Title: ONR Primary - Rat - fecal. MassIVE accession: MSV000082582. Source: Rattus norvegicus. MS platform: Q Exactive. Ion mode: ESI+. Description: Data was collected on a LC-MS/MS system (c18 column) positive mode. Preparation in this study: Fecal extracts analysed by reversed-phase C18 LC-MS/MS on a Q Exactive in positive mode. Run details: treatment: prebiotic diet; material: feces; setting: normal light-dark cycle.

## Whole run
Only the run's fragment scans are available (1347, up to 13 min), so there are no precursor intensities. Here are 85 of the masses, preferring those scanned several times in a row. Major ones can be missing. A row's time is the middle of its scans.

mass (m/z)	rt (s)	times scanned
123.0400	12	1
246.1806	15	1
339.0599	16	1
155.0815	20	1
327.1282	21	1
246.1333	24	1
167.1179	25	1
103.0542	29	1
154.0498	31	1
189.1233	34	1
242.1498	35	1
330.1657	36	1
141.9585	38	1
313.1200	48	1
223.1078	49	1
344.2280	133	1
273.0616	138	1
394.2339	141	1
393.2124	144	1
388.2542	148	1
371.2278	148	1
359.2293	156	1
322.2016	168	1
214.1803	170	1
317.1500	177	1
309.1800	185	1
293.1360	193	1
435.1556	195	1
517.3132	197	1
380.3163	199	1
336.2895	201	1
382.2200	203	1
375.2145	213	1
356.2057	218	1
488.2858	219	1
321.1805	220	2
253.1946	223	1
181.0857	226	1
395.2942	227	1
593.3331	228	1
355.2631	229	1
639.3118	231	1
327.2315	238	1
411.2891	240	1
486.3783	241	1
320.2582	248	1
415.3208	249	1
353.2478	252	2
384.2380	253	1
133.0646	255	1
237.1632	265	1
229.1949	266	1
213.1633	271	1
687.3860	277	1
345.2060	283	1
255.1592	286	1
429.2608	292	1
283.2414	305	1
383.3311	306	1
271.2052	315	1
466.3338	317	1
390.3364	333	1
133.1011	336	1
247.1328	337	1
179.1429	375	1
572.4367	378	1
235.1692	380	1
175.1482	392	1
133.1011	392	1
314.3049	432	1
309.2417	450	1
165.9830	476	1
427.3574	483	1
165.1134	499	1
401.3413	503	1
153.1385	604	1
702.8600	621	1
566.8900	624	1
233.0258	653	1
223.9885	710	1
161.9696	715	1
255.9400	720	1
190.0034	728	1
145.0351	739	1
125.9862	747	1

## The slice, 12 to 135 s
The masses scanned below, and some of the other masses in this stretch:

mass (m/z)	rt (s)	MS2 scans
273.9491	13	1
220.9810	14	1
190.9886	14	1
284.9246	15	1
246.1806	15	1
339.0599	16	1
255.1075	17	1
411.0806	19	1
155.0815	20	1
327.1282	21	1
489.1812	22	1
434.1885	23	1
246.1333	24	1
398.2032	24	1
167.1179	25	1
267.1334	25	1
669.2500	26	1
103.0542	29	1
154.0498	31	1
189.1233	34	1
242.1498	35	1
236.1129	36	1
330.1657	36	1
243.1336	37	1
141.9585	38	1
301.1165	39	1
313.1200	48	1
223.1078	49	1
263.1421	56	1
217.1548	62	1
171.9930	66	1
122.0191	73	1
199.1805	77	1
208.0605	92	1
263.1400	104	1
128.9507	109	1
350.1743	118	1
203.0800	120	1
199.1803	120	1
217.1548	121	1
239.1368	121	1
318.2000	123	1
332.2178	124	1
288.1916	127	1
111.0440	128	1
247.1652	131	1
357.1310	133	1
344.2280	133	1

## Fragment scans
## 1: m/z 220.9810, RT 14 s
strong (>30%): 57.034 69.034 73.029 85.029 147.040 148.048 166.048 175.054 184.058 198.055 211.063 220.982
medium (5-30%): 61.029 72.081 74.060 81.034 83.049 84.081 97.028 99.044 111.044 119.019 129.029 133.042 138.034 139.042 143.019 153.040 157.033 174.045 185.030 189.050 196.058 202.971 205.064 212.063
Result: Precursor loses H2O to 202.971. Formula: undetermined. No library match.

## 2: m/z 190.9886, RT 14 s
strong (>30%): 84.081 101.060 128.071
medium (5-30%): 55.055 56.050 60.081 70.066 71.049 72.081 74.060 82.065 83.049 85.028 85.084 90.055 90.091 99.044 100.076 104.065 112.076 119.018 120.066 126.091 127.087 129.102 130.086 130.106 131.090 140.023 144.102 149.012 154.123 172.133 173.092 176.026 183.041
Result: Best ion formula, uncertain: C6H4N2NaO2S+. Possibly formed in the source. Much of the strong signal is not assigned to this ion.

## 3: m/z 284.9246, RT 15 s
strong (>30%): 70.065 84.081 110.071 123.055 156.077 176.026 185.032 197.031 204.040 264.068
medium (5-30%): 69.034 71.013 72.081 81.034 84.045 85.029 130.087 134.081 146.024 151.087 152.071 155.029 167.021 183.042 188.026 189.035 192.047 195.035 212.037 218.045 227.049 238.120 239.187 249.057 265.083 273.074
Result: By mass alone: 84.081 C5H10N+, 84.045 C4H6NO+, 81.034 C5H5O+, 72.081 C4H10N+, 71.013 C3H3O2+, 70.065 C4H8N+, 69.034 C4H5O+. Possible markers: 84.081 (lysine or pipecolate immonium), 70.065 (proline immonium). Formula: undetermined. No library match.

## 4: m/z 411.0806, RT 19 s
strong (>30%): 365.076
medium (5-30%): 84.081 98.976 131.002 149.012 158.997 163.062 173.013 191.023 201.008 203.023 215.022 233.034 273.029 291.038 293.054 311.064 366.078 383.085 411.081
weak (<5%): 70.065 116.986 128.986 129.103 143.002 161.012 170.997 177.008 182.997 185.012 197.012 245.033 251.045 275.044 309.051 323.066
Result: Precursor loses CO to 383.085, CH2O2 to 365.076. By mass alone: 84.081 C5H10N+. Formula: undetermined. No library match.

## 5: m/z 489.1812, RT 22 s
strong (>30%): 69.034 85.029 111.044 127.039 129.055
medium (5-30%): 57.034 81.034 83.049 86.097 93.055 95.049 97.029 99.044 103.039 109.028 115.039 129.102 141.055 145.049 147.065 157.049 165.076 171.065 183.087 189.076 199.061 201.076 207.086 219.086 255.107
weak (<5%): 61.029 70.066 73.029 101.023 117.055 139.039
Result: Precursor loses C12H20O10 to 165.076. By mass alone: 165.076 C6H13O5+, 141.055 C7H9O3+, 129.102 C6H13N2O+, 129.055 C6H9O3+, 127.039 C6H7O3+, 115.039 C5H7O3+, 111.044 C6H7O2+, 109.028 C6H5O2+, 103.039 C4H7O3+, 99.044 C5H7O2+, 97.029 C5H5O2+, 95.049 C6H7O+, 93.055 C3H9O3+, 86.097 C5H12N+, 85.029 C4H5O2+, 83.049 C5H7O+, 81.034 C5H5O+, 69.034 C4H5O+, 57.034 C3H5O+. Formula: undetermined. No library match.

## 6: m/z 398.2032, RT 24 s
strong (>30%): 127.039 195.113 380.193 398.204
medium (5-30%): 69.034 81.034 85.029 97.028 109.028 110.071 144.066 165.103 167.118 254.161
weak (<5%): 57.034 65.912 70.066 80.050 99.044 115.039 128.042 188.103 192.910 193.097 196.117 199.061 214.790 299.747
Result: Precursor loses H2O to 380.193. Ranked ion formulas (unconfirmed): C17H28N5O6+, score 0.69. If right, neutral C17H27N5O6, [M+H]+. Assuming C17H28N5O6+: fragments: 380.193 C17H26N5O5+, 195.113 C10H15N2O2+, 188.103 C7H14N3O3+, 167.118 C9H15N2O+, 165.103 C9H13N2O+, 144.066 C6H10NO3+, 127.039 C6H7O3+, 110.071 C5H8N3+, 109.028 C6H5O2+, 99.044 C5H7O2+, 97.028 C5H5O2+, 85.029 C4H5O2+, 81.034 C5H5O+, 69.034 C4H5O+. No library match.

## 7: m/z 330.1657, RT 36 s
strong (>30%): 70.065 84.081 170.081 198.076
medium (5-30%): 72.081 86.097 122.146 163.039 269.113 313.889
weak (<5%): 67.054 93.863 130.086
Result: Best ion formula, uncertain: C14H24N3O6+.
Annotated peaks: 269.113 C12H17N2O5+ (C2H7NO lost); 198.076 C9H12NO4+; 170.081 C8H12NO3+; 163.039 C9H7O3+; 130.086 C6H12NO2+; 86.097 C5H12N+; 84.081 C5H10N+; 72.081 C4H10N+; 70.065 C4H8N+; 67.054 C5H7+

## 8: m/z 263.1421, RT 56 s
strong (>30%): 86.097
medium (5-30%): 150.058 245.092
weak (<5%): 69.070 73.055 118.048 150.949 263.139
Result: C11H23N2O3S+; most likely C11H22N2O3S as [M+H]+. No structure assigned.
Possible structures for C11H22N2O3S [M+H]+ (probability): 17% Leu-met, CSCCC(NC(=O)C(N)CC(C)C)C(=O)O; 7% H-Ile-Met-OH, CCC(C)C(N)C(=O)NC(CCSC)C(=O)O; 76% something else
Annotated peaks: 150.058 C5H12NO2S+; 86.097 C5H12N+; 69.070 C5H9+

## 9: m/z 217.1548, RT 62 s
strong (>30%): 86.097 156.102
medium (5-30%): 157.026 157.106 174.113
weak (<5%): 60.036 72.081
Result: C10H21N2O3+; most likely C10H20N2O3 as [M+H]+. No structure assigned.
Annotated peaks: 174.113 C8H16NO3+ (C2H5N lost); 156.102 C8H14NO2+ (C2H7NO lost); 86.097 C5H12N+

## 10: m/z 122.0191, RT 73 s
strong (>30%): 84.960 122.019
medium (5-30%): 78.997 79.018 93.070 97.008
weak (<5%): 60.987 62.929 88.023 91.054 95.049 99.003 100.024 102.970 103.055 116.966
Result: Formula: undetermined. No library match.

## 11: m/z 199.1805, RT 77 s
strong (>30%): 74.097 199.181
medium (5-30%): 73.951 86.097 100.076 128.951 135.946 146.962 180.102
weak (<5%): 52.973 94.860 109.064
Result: C11H23N2O+; most likely C11H22N2O as [M+H]+. No structure assigned.
Possible structures for C11H22N2O [M+H]+ (probability): 18% 3-cyclohexyl-1,1-diethylurea, CCN(CC)C(=O)NC1CCCCC1; 82% something else
Annotated peaks: 199.181 C11H23N2O+ (precursor); 109.064 C7H9O+; 100.076 C5H10NO+ (C6H13N lost); 86.097 C5H12N+; 74.097 C4H12N+

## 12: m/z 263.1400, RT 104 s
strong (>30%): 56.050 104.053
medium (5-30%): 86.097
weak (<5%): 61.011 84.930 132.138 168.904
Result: By mass alone: 86.097 C5H12N+, 56.050 C3H6N+. Formula: undetermined. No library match.

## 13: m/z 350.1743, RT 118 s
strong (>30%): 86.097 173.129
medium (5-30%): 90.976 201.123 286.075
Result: Best ion formula, uncertain: C14H28N3O5S+.
Possible structures for C14H27N3O5S [M+H]+ (probability): 6% Leu-Ser-Met, CSCCC(NC(=O)C(CO)NC(=O)C(N)CC(C)C)C(=O)O; 5% Ser-Ile-Met, CCC(C)C(NC(=O)C(N)CO)C(=O)NC(CCSC)C(=O)O; 4% Ser-Leu-Met, CSCCC(NC(=O)C(CC(C)C)NC(=O)C(N)CO)C(=O)O; 85% something else
Annotated peaks: 201.123 C9H17N2O3+; 173.129 C8H17N2O2+; 86.097 C5H12N+

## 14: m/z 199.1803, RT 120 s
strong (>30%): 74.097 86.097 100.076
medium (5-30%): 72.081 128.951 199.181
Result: C11H23N2O+; most likely C11H22N2O as [M+H]+. No structure assigned.
Possible structures for C11H22N2O [M+H]+ (probability): 35% 3-cyclohexyl-1,1-diethylurea, CCN(CC)C(=O)NC1CCCCC1; 65% something else
Annotated peaks: 199.181 C11H23N2O+ (precursor); 100.076 C5H10NO+ (C6H13N lost); 86.097 C5H12N+; 74.097 C4H12N+; 72.081 C4H10N+

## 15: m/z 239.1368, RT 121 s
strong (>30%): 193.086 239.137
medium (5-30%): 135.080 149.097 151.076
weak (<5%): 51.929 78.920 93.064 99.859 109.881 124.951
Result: The ion is C10H20N2NaO3+. Another ion of the same compound would help confirm this. Much of the strong signal is not assigned to this ion.

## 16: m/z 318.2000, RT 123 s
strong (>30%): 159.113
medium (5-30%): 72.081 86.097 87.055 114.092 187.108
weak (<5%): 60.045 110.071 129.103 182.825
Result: By mass alone: 114.092 C6H12NO+, 87.055 C3H7N2O+, 86.097 C5H12N+, 72.081 C4H10N+. Formula: undetermined. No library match.

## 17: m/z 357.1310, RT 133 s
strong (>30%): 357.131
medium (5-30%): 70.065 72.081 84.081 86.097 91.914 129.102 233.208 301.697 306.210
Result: By mass alone: 129.102 C6H13N2O+, 86.097 C5H12N+, 84.081 C5H10N+, 72.081 C4H10N+, 70.065 C4H8N+. Possible markers: 86.097 (leucine or isoleucine immonium), 84.081 (lysine or pipecolate immonium), 70.065 (proline immonium). Formula: undetermined. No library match.

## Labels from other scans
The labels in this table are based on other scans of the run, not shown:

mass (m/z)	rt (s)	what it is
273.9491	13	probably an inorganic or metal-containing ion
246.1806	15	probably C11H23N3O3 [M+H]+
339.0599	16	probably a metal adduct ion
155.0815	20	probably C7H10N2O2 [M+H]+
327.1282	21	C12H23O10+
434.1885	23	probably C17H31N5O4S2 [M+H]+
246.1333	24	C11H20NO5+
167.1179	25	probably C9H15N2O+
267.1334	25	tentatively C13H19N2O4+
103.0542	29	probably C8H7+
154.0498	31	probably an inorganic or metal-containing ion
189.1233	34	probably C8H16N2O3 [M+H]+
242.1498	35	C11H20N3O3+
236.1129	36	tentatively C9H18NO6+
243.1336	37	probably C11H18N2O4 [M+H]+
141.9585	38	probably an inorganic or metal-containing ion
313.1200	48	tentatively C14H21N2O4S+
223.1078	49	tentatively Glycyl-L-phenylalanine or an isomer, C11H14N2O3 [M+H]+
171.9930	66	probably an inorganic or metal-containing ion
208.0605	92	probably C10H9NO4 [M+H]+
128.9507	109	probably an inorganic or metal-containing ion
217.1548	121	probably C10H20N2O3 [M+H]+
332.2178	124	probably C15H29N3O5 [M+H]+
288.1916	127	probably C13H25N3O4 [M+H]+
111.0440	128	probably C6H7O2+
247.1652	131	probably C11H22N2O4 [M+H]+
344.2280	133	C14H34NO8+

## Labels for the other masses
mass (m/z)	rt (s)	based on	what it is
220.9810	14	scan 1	unlabelled
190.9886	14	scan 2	tentatively C6H4N2NaO2S+ (the spectrum may be mixed)
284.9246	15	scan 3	unlabelled
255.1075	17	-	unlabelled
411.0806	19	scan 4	unlabelled
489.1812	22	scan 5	unlabelled
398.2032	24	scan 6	unlabelled
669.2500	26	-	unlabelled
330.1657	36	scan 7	tentatively C14H24N3O6+
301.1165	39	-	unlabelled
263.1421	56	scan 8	probably C11H22N2O3S [M+H]+
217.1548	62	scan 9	probably C10H20N2O3 [M+H]+
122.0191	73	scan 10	unlabelled
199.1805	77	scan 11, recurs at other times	probably C11H22N2O [M+H]+ (perhaps background, or a peak's tail)
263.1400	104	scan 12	unlabelled
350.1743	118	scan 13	tentatively C14H28N3O5S+
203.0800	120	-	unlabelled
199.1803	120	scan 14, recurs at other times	probably C11H22N2O [M+H]+ (perhaps background, or a peak's tail)
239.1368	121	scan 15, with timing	probably [M+Na]+ of the molecule that gives 217.1548 (C10H20N2O3)
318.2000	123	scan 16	unlabelled
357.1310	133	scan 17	unlabelled

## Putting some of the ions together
- At 121 s, 2 masses probably come from one molecule, C10H20N2O3: 217.1548 [M+H]+ and 239.1368 [M+Na]+.